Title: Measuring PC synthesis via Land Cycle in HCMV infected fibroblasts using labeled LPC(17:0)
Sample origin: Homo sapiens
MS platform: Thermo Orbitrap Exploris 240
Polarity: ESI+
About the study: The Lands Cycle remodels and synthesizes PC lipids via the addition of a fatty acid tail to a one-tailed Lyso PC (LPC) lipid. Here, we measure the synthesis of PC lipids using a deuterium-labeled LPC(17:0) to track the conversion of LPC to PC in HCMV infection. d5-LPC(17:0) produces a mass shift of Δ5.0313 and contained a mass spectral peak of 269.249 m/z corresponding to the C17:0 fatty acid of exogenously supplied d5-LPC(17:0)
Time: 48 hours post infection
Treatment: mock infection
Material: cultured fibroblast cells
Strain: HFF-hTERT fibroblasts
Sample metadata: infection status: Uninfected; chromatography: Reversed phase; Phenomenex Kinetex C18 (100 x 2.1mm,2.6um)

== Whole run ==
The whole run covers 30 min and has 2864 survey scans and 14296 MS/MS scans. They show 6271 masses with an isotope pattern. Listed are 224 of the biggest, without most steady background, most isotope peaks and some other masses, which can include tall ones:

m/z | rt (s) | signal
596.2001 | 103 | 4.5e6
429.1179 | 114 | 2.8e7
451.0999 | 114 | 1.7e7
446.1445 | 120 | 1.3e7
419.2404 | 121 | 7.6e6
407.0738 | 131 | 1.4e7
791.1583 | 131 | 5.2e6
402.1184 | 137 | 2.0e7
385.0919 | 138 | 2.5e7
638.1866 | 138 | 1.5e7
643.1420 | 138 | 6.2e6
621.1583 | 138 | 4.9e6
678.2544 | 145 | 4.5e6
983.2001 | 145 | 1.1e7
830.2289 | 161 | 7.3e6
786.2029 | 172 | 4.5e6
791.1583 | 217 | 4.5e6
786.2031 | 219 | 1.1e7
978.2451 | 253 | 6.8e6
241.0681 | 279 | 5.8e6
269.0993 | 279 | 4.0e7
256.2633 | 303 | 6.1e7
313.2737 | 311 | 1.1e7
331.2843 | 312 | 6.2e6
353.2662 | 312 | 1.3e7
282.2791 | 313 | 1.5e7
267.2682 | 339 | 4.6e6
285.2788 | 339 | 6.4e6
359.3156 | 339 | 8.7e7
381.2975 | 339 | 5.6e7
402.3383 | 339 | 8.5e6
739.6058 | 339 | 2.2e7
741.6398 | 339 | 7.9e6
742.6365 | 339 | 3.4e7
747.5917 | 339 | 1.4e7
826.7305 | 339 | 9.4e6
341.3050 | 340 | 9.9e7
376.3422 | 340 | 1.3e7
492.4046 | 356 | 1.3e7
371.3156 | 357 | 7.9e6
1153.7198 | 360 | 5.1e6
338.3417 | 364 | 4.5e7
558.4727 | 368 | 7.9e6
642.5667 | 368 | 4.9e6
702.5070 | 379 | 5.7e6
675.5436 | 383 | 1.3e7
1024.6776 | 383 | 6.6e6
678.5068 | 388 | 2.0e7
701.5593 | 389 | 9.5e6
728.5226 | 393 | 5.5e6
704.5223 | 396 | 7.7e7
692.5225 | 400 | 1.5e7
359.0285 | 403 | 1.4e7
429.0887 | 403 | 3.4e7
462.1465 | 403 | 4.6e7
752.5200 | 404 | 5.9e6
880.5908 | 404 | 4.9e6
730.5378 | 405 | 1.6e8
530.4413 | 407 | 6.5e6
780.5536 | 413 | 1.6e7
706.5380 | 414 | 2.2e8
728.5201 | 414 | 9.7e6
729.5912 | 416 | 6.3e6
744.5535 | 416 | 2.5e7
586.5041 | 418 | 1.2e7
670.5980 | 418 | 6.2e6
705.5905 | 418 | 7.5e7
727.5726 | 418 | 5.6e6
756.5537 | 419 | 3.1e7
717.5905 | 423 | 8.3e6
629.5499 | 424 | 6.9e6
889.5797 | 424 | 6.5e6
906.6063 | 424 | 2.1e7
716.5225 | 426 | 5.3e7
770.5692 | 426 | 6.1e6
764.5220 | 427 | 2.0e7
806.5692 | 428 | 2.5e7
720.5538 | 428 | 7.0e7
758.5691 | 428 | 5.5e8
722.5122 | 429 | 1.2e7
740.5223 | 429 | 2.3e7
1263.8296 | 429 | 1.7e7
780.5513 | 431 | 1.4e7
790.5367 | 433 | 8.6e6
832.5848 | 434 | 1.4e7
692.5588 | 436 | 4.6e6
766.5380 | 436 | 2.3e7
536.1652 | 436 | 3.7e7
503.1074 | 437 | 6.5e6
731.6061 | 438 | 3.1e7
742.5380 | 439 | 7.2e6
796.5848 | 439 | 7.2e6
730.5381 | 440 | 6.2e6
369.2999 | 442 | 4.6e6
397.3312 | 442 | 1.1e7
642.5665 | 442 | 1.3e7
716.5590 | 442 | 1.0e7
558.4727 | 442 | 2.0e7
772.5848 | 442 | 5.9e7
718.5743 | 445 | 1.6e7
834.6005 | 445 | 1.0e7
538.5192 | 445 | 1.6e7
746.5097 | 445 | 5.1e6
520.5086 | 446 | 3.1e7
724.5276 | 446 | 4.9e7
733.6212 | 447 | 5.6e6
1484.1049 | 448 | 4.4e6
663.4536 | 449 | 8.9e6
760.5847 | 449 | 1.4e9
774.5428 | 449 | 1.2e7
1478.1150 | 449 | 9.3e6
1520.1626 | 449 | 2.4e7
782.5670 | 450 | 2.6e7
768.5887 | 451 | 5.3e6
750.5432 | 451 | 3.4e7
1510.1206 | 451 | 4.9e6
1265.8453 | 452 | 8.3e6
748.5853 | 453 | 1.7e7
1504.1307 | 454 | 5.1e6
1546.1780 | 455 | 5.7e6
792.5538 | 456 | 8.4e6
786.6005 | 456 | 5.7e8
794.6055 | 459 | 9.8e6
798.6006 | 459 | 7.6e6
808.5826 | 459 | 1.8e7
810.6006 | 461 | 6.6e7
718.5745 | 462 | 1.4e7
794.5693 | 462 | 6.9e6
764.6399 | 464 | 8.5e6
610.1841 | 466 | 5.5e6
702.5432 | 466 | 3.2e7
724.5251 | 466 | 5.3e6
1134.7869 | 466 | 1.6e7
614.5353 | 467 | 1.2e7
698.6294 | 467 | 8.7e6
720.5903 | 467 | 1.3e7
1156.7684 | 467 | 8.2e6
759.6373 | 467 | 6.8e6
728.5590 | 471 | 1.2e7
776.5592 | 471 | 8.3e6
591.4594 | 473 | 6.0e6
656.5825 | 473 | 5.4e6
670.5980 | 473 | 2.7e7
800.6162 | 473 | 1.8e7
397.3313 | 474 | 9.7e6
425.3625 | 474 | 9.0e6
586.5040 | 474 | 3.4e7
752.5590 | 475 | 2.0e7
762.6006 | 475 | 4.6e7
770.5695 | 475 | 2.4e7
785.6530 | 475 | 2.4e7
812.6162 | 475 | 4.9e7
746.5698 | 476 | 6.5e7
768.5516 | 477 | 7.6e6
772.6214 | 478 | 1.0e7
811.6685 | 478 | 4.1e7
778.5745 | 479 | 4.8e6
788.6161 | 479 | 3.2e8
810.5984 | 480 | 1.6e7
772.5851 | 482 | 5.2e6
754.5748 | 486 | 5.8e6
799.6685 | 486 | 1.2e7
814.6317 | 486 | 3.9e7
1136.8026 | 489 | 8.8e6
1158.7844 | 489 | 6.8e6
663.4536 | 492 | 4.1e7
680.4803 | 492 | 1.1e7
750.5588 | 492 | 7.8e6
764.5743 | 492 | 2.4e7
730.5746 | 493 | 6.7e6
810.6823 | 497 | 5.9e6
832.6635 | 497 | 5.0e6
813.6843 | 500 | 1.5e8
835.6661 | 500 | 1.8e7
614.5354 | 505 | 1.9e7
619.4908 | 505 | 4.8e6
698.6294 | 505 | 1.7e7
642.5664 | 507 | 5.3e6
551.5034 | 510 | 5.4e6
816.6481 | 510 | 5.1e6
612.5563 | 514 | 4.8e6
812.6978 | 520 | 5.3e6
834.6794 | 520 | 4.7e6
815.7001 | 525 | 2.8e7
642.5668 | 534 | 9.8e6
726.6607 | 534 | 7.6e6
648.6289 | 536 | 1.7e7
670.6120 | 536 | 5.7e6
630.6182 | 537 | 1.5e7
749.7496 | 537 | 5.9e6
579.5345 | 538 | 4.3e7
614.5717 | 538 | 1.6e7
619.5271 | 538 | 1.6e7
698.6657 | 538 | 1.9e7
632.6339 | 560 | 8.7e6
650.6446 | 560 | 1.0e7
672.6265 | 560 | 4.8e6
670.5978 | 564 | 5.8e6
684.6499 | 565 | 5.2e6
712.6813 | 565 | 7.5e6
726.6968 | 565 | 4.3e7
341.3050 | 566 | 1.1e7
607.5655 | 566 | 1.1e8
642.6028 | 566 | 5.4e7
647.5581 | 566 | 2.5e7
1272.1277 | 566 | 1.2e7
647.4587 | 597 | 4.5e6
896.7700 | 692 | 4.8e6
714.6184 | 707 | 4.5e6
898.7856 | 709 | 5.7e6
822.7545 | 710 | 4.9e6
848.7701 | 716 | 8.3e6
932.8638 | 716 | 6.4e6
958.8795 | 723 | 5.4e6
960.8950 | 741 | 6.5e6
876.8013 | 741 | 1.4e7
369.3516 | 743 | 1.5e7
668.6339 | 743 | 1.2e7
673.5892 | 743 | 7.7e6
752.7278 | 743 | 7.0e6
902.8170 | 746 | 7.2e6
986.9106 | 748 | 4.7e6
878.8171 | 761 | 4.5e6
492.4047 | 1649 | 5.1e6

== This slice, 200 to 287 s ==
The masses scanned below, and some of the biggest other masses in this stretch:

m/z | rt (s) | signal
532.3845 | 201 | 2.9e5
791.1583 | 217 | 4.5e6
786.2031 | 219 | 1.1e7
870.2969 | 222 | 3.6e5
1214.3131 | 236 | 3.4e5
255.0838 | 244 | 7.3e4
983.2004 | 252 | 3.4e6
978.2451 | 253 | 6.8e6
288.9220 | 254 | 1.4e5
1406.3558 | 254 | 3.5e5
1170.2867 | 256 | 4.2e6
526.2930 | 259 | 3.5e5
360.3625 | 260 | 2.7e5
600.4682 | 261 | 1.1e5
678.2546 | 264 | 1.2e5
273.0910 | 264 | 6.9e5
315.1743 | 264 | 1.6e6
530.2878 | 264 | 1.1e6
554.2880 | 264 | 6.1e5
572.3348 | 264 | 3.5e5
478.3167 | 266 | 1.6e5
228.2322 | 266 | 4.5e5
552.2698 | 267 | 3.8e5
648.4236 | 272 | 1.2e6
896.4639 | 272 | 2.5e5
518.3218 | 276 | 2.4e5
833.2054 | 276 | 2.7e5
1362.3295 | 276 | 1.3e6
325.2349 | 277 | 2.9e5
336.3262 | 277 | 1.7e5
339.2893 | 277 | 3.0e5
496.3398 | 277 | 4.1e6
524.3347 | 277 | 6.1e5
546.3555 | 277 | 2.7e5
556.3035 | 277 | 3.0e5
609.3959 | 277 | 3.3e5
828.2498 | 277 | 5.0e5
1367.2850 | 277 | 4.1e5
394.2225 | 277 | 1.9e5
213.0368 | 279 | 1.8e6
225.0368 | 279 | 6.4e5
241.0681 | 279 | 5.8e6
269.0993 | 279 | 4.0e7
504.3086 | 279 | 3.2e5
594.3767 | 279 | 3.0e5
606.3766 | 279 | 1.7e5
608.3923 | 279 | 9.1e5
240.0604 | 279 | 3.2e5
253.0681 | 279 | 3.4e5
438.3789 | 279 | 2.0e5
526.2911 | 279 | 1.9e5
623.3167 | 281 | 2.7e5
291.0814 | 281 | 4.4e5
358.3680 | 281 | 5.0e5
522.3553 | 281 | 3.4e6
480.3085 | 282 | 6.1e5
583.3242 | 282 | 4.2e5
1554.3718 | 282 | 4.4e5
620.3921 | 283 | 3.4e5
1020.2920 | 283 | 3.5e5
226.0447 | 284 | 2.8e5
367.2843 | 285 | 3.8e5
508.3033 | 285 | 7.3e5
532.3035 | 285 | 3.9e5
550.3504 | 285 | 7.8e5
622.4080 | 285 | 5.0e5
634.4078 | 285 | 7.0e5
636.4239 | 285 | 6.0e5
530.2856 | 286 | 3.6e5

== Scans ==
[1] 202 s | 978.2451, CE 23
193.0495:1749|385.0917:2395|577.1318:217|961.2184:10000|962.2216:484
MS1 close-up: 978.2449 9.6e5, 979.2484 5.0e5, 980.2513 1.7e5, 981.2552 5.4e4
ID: Likely O=C1OCCOC(=O)c2ccc(cc2)C(=O)OCCOC(=O)c2ccc(cc2)C(=O)OCCOC(=O)c2ccc(cc2)C(=O)OCCOC(=O)c2ccc(cc2)C(=O)OCCOC(=O)c2ccc1cc2 (C50H40O20, [M+NH4]+). Estimated probability 0.80.
Chance of each structure for C50H40O20 [M+NH4]+:
  O=C1OCCOC(=O)c2ccc(cc2)C(=O)OCCOC(=O)c2ccc(cc2)C(=O)OCCOC(=O)c2ccc(cc2)C(=O)OCCOC(=O)c2ccc(cc2)C(=O)OCCOC(=O)c2ccc1cc2, p=80%
  not listed, p=20%
Fragment ions:
  193.0495 C10H9O4+
  385.0917 C20H17O8+
  961.2184 C50H41O20+ loss of NH3

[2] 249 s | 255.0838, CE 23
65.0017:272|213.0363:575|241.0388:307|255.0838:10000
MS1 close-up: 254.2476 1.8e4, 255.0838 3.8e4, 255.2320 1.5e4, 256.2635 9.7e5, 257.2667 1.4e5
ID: Tentatively 2-Isopropylthioxanthone, CC(C)c1ccc2sc3ccccc3c(=O)c2c1 (C16H14OS, [M+H]+). Estimated probability 0.65.
Chance of each structure for C16H14OS [M+H]+:
  2-Isopropylthioxanthone, CC(C)c1ccc2sc3ccccc3c(=O)c2c1, p=65%
  not listed, p=35%
Fragment ions:
  65.0017 C4HO+ loss of C12H14S
  213.0363 C13H9OS+ loss of C3H6
  255.0838 C16H15OS+ (precursor)

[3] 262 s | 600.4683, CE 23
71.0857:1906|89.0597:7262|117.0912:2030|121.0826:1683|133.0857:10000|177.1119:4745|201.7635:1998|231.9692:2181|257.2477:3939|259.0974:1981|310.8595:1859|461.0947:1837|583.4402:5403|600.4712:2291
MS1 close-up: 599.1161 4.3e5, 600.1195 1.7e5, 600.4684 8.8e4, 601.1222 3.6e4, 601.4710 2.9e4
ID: Tentative: Polidocanol (C30H62O10, [M+NH4]+), CCCCCCCCCCCCOCCOCCOCCOCCOCCOCCOCCOCCOCCO, or a close isomer. Chain, branch and double-bond positions are not determined. Belongs to Organic oxygen compounds > Organooxygen compounds.
Fragment ions:
  71.0857 C5H11+
  89.0597 C4H9O2+
  117.0912 C6H13O2+
  133.0857 C6H13O3+
  177.1119 C8H17O4+
  257.2477 C16H33O2+
  583.4402 C30H63O10+ loss of NH3
  600.4712 C30H66NO10+ (precursor)

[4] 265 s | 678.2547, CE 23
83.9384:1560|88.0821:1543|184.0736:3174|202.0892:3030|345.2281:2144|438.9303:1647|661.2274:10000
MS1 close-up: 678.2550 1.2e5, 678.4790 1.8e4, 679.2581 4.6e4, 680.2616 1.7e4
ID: Neutral losses: NH3 to 661.2274.

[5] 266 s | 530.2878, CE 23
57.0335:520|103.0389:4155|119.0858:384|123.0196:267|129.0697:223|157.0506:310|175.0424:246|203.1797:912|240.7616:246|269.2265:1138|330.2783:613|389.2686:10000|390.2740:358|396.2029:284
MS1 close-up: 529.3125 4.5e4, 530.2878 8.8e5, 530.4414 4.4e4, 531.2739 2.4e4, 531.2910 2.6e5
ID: The ion is C26H45NO8P+. Estimated probability 0.97. Class: Glycerophospholipids.
Fragment ions:
  57.0335 C3H5O+
  103.0389 C4H7O3+
  203.1797 C15H23+
  269.2265 C20H29+
  330.2783 C22H36NO+
  389.2686 C24H37O4+ loss of C2H8NO4P

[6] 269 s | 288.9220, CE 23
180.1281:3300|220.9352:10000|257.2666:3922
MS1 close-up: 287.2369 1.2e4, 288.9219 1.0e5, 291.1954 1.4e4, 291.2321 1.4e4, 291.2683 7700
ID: Likely inorganic or metal-containing ion. A better scan would help confirm this. Estimated probability 0.78.

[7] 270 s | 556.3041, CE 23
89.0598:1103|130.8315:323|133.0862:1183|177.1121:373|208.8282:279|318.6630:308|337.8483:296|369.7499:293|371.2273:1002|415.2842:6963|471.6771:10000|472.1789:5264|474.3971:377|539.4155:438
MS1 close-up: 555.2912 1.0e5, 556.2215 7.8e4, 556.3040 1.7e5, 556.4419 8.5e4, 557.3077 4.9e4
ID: Best ion formula, uncertain: C28H47NO8P+. A better scan would help confirm this. Much of the strong signal is not assigned to this ion. The spectrum may be mixed.

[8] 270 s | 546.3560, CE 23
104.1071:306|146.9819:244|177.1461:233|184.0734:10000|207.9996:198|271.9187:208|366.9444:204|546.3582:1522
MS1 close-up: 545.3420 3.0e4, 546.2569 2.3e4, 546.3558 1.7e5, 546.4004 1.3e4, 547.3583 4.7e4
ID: The ion is C28H53NO7P+. Estimated probability 0.99. Class: Glycerophospholipids.
Fragment ions:
  184.0734 C5H15NO4P+
  546.3582 C28H53NO7P+ (precursor)

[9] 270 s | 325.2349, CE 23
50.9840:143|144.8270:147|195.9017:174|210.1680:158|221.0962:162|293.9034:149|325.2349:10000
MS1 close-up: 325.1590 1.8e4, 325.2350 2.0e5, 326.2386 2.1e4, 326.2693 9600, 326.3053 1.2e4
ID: Best ion formula, uncertain: C17H34NaO4+.

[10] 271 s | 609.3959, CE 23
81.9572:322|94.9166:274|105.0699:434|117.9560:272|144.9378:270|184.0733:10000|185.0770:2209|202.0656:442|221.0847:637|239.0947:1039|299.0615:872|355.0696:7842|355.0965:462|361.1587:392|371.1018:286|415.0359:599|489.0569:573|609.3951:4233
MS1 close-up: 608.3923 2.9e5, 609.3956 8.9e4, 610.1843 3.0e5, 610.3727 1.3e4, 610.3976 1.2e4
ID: Likely siloxane background ion. Estimated probability 0.95.

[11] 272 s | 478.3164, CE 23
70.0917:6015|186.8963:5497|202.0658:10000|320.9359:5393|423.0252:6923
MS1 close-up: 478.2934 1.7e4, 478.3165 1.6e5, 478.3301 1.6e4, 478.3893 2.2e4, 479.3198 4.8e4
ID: Best ion formula, uncertain: C27H44NO6+.

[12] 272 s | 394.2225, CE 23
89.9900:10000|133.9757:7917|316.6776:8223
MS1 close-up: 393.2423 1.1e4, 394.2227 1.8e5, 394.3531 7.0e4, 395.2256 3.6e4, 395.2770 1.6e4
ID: Best ion formula, uncertain: C21H32NO6+. A better scan would help confirm this.

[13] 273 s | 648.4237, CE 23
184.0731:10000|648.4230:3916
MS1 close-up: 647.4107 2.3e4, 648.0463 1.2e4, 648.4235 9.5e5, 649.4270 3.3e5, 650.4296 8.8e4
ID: C33H63NO9P+; most likely C33H64NO10P as [M+H-H2O]+. No structure assigned. A better scan would help confirm this. Estimated probability 0.77.
Fragment ions:
  184.0731 C5H15NO4P+
  648.4230 C33H63NO9P+ (precursor)

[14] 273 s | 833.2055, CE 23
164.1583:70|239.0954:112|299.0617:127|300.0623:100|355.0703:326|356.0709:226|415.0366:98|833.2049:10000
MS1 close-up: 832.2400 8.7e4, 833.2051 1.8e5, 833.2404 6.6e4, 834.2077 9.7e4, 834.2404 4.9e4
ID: Likely siloxane background ion. Estimated probability 0.95.

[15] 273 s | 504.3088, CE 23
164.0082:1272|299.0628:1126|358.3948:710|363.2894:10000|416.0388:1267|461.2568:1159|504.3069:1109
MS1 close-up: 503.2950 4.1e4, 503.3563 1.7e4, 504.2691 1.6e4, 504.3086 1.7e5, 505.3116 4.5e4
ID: Lipid: LPE 20:3 (C25H46NO7P, [M+H]+).
Fragment ions:
  363.2894 C23H39O3+ loss of C2H8NO4P
  504.3069 C25H47NO7P+ (precursor)

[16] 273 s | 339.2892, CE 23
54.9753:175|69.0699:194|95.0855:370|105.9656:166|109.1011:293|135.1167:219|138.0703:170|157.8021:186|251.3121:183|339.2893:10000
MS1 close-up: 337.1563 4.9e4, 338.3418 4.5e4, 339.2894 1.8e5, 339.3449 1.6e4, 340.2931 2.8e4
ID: Best ion formula, uncertain: C21H39O3+. Estimated probability 0.85.
Chance of each structure for C21H38O3 [M+H]+:
  CCCCCCCCCCCC(O)CC1OC(=O)C1CC=C(C)C, p=11%
  5-heptadec-8-enyl-3-hydroxyoxolan-2-one, CCCCCCCCC=CCCCCCCCC1CC(O)C(=O)O1, p=4%
  not listed, p=85%
Fragment ions:
  69.0699 C5H9+
  95.0855 C7H11+
  109.1011 C8H13+
  135.1167 C10H15+
  339.2893 C21H39O3+ (precursor)

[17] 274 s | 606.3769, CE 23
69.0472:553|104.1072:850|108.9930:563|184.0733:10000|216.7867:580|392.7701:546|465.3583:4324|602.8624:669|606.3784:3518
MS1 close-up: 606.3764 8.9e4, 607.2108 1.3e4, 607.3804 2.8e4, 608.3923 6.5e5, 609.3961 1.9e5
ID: Best ion formula, uncertain: C30H57NO9P+. Estimated probability 0.86. Class: Glycerophospholipids.
Fragment ions:
  104.1072 C5H14NO+
  184.0733 C5H15NO4P+
  465.3583 C28H49O5+ loss of C2H8NO4P
  606.3784 C30H57NO9P+ (precursor)

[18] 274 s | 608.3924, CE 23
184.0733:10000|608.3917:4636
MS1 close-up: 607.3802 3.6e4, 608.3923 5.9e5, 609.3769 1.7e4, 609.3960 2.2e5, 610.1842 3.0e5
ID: Likely the lipid PC 22:1;O (C30H59NO9P, [M]+). A better scan would help confirm this. Estimated probability 0.77.
Fragment ions:
  184.0733 C5H15NO4P+
  608.3917 C30H59NO9P+ (precursor)

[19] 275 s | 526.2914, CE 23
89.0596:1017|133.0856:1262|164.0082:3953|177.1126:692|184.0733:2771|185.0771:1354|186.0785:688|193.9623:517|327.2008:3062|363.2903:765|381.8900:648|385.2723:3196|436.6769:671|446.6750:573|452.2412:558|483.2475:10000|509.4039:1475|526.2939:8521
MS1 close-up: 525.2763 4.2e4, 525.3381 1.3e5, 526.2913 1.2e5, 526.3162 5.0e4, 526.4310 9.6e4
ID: Elutes with scan 15, and the two masses fit one molecule, C25H46NO7P, as [M+H]+ there and [M+Na]+ here. Going by this scan only: Neutral losses: C2H8NO4P to 385.2723. The spectrum may be mixed.

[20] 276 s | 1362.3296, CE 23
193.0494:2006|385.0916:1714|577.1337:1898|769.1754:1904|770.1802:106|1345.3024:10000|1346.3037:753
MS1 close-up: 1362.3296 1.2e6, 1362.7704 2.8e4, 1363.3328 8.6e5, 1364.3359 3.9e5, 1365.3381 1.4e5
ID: [M+NH4]+ of C70H56O28; a weak lead is O=C1OCCOC(=O)c2ccc(cc2)C(=O)OCCOC(=O)c2ccc(cc2)C(=O)OCCOC(=O)c2ccc(cc2)C(=O)OCCOC(=O)c2ccc(cc2)C(=O)OCCOC(=O)c2ccc(cc2)C(=O)OCCOC(=O)c2ccc(cc2)C(=O)OCCOC(=O)c2ccc1cc2 or something close to it. Estimated probability 0.51.
Chance of each structure for C70H56O28 [M+NH4]+:
  O=C1OCCOC(=O)c2ccc(cc2)C(=O)OCCOC(=O)c2ccc(cc2)C(=O)OCCOC(=O)c2ccc(cc2)C(=O)OCCOC(=O)c2ccc(cc2)C(=O)OCCOC(=O)c2ccc(cc2)C(=O)OCCOC(=O)c2ccc(cc2)C(=O)OCCOC(=O)c2ccc1cc2, p=18%
  not listed, p=82%
Fragment ions:
  193.0494 C10H9O4+
  385.0916 C20H17O8+
  1345.3024 C70H57O28+ loss of NH3

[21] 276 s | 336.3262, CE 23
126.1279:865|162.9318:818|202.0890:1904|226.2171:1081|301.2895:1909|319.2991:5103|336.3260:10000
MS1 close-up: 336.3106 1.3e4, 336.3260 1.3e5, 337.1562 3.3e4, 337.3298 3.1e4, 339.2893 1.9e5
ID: Best ion formula, uncertain: C22H42NO+. Estimated probability 0.86.
Fragment ions:
  126.1279 C8H16N+
  226.2171 C14H28NO+ loss of C8H14
  301.2895 C22H37+ loss of H2O + NH3
  319.2991 C22H39O+ loss of NH3
  336.3260 C22H42NO+ (precursor)

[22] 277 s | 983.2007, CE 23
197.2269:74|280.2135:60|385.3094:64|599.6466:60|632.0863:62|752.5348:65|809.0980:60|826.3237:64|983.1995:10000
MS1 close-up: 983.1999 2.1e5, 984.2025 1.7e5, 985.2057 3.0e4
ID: This mass peaks at the same time as that of scan 1, and together they fit one molecule, C50H40O20, as [M+NH4]+ there and [M+Na]+ here. So this ion is probably C50H40NaO20+.

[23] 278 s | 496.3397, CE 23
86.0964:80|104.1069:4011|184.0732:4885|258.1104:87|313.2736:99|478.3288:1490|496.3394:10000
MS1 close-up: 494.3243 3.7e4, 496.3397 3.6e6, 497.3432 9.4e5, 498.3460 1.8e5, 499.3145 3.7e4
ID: lysophosphatidylcholine; LPC 16:0; C24H50NO7P; [M+H]+.
Fragment ions:
  104.1069 C5H14NO+
  184.0732 C5H15NO4P+
  478.3288 C24H49NO6P+ loss of H2O
  496.3394 C24H51NO7P+ (precursor)

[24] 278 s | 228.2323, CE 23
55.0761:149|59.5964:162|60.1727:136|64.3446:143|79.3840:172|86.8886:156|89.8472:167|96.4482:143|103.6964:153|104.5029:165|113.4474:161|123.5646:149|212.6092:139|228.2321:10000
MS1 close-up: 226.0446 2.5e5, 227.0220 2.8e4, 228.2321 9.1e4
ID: Best ion formula, uncertain: C14H30NO+. A better scan would help confirm this.

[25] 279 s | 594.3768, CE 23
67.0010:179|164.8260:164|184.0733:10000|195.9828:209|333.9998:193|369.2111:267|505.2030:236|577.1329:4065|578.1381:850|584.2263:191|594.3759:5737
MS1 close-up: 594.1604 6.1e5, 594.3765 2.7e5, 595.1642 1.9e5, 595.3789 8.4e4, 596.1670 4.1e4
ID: A weak lead: PC 21:1;O, C29H56NO9P, [M+H]+. Estimated probability 0.63. The spectrum may be mixed.
Fragment ions:
  184.0733 C5H15NO4P+
  594.3759 C29H57NO9P+ (precursor)

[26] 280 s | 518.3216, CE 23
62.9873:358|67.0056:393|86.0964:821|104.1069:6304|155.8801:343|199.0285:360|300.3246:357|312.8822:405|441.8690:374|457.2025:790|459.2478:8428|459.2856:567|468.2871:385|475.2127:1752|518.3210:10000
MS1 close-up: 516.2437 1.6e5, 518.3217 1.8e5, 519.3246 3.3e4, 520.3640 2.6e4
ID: Appears at about the same time as scan 23, and together they fit one molecule, C24H50NO7P, as [M+H]+ there and [M+Na]+ here. A weak lead: LPC 16:0, C24H50NO7P, [M+Na]+. Estimated probability 0.69.
Fragment ions:
  86.0964 C5H12N+
  104.1069 C5H14NO+
  459.2478 C21H41NaO7P+ loss of C3H9N
  518.3210 C24H50NNaO7P+ (precursor)

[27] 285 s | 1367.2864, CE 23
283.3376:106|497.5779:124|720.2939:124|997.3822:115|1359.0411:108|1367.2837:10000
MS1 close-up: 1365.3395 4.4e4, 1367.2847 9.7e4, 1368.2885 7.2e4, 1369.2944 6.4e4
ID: Elutes with scan 20, and the two masses fit one molecule, C70H56O28, as [M+NH4]+ there and [M+Na]+ here. The ion is then C70H56NaO28+.

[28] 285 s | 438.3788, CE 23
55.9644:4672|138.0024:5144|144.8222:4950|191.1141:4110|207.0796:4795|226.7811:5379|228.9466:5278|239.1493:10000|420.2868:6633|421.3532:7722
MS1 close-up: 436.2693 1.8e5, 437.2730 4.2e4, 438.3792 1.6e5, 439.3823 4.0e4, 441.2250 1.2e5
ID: Best ion formula, uncertain: C23H52NO6+.

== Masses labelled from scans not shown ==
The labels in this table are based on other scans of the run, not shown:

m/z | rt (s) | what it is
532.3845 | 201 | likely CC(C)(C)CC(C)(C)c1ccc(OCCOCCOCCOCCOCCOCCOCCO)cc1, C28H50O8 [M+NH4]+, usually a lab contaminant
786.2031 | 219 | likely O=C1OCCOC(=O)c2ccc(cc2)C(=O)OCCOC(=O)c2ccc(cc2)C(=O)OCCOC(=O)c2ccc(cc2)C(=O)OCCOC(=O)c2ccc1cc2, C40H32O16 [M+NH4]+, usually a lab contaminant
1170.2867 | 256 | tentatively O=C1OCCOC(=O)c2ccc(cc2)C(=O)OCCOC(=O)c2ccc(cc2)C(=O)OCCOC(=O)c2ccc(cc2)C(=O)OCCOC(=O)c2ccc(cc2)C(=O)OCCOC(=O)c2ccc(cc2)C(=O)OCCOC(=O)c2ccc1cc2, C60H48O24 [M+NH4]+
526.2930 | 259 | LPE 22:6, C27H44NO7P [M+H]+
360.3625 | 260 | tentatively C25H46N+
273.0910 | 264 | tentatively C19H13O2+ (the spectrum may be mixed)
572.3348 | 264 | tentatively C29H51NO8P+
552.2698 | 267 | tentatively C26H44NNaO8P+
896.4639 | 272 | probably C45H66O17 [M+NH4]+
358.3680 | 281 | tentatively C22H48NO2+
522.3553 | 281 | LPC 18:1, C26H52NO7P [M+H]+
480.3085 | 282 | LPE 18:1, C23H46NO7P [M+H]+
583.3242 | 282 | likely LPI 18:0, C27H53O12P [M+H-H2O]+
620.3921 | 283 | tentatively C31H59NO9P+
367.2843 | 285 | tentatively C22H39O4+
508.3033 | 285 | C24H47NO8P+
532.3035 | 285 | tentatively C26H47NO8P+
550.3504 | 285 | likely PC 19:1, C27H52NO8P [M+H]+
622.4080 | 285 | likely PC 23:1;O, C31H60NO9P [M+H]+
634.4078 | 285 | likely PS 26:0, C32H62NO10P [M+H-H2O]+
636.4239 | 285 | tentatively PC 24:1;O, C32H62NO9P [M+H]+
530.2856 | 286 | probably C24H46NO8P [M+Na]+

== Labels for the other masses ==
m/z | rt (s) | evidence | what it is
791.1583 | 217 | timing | probably [M+Na]+ of the molecule that gives 786.2031 (C40H32O16), usually a lab contaminant
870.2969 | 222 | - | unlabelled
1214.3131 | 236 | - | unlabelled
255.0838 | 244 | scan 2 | tentatively 2-Isopropylthioxanthone, C16H14OS [M+H]+, usually a lab contaminant
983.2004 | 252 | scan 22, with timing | probably [M+Na]+ of the molecule that gives 978.2451 (C50H40O20), usually a lab contaminant
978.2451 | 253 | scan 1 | likely O=C1OCCOC(=O)c2ccc(cc2)C(=O)OCCOC(=O)c2ccc(cc2)C(=O)OCCOC(=O)c2ccc(cc2)C(=O)OCCOC(=O)c2ccc(cc2)C(=O)OCCOC(=O)c2ccc1cc2, C50H40O20 [M+NH4]+, usually a lab contaminant
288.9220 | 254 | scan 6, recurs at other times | probably an inorganic or metal-containing ion (perhaps background, or a peak's tail)
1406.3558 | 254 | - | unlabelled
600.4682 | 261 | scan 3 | tentatively Polidocanol or an isomer, C30H62O10 [M+NH4]+, usually a lab contaminant
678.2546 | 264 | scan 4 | unlabelled
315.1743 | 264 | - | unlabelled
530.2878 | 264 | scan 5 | C26H45NO8P+
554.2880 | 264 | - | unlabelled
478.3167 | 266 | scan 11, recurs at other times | tentatively C27H44NO6+ (perhaps background, or a peak's tail)
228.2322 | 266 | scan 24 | tentatively C14H30NO+
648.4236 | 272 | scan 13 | probably C33H64NO10P [M+H-H2O]+
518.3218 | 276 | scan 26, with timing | probably [M+Na]+ of the molecule that gives 496.3398 (LPC 16:0)
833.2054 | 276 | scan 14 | probably a siloxane background ion
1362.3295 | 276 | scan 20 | tentatively O=C1OCCOC(=O)c2ccc(cc2)C(=O)OCCOC(=O)c2ccc(cc2)C(=O)OCCOC(=O)c2ccc(cc2)C(=O)OCCOC(=O)c2ccc(cc2)C(=O)OCCOC(=O)c2ccc(cc2)C(=O)OCCOC(=O)c2ccc(cc2)C(=O)OCCOC(=O)c2ccc1cc2 or an isomer, C70H56O28 [M+NH4]+
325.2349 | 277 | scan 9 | tentatively C17H34NaO4+
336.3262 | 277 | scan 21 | tentatively C22H42NO+
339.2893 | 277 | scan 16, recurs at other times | tentatively C21H39O3+ (perhaps background, or a peak's tail)
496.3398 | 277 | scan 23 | LPC 16:0, C24H50NO7P [M+H]+
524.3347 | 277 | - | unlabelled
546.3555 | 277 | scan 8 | C28H53NO7P+
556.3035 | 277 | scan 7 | tentatively C28H47NO8P+ (the spectrum may be mixed)
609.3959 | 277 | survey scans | probably an isotope peak of 608.3923
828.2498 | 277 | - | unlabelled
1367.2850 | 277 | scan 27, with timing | probably [M+Na]+ of the molecule that gives 1362.3295 (C70H56O28)
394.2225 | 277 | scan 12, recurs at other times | tentatively C21H32NO6+ (perhaps background, or a peak's tail)
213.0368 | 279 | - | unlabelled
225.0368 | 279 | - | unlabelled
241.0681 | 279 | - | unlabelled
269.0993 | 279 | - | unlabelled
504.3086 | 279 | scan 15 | LPE 20:3, C25H46NO7P [M+H]+
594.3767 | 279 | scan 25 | tentatively PC 21:1;O, C29H56NO9P [M+H]+ (the spectrum may be mixed)
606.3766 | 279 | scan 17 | tentatively C30H57NO9P+
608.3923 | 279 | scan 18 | likely PC 22:1;O, C30H59NO9P [M]+
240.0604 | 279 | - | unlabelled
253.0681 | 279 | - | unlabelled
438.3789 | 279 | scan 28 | tentatively C23H52NO6+
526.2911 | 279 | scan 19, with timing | probably [M+Na]+ of the molecule that gives 504.3086 (LPE 20:3)
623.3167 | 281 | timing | probably [M+Na]+ of the molecule that gives 583.3242 (likely LPI 18:0)
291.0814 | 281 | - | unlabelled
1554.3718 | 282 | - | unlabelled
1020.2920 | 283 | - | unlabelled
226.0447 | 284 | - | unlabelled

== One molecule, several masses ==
- At 219 s, 2 masses probably come from one molecule, likely O=C1OCCOC(=O)c2ccc(cc2)C(=O)OCCOC(=O)c2ccc(cc2)C(=O)OCCOC(=O)c2ccc(cc2)C(=O)OCCOC(=O)c2ccc1cc2 (C40H32O16), usually a lab contaminant: 786.2031 [M+NH4]+ and 791.1583 [M+Na]+.
- At 253 s, 2 masses probably come from one molecule, likely O=C1OCCOC(=O)c2ccc(cc2)C(=O)OCCOC(=O)c2ccc(cc2)C(=O)OCCOC(=O)c2ccc(cc2)C(=O)OCCOC(=O)c2ccc(cc2)C(=O)OCCOC(=O)c2ccc1cc2 (C50H40O20), usually a lab contaminant: 978.2451 [M+NH4]+ and 983.2004 [M+Na]+.
- At 276 s, 2 masses probably come from one molecule, tentatively O=C1OCCOC(=O)c2ccc(cc2)C(=O)OCCOC(=O)c2ccc(cc2)C(=O)OCCOC(=O)c2ccc(cc2)C(=O)OCCOC(=O)c2ccc(cc2)C(=O)OCCOC(=O)c2ccc(cc2)C(=O)OCCOC(=O)c2ccc(cc2)C(=O)OCCOC(=O)c2ccc1cc2 or an isomer (C70H56O28): 1362.3295 [M+NH4]+ and 1367.2850 [M+Na]+.
- At 277 s, 2 masses probably come from one molecule, LPC 16:0 (C24H50NO7P): 496.3398 [M+H]+ and 518.3218 [M+Na]+.
- At 279 s, 2 masses probably come from one molecule, LPE 20:3 (C25H46NO7P): 504.3086 [M+H]+ and 526.2911 [M+Na]+.
- At 282 s, 2 masses probably come from one molecule, likely LPI 18:0 (C27H53O12P): 583.3242 [M+H-H2O]+ and 623.3167 [M+Na]+.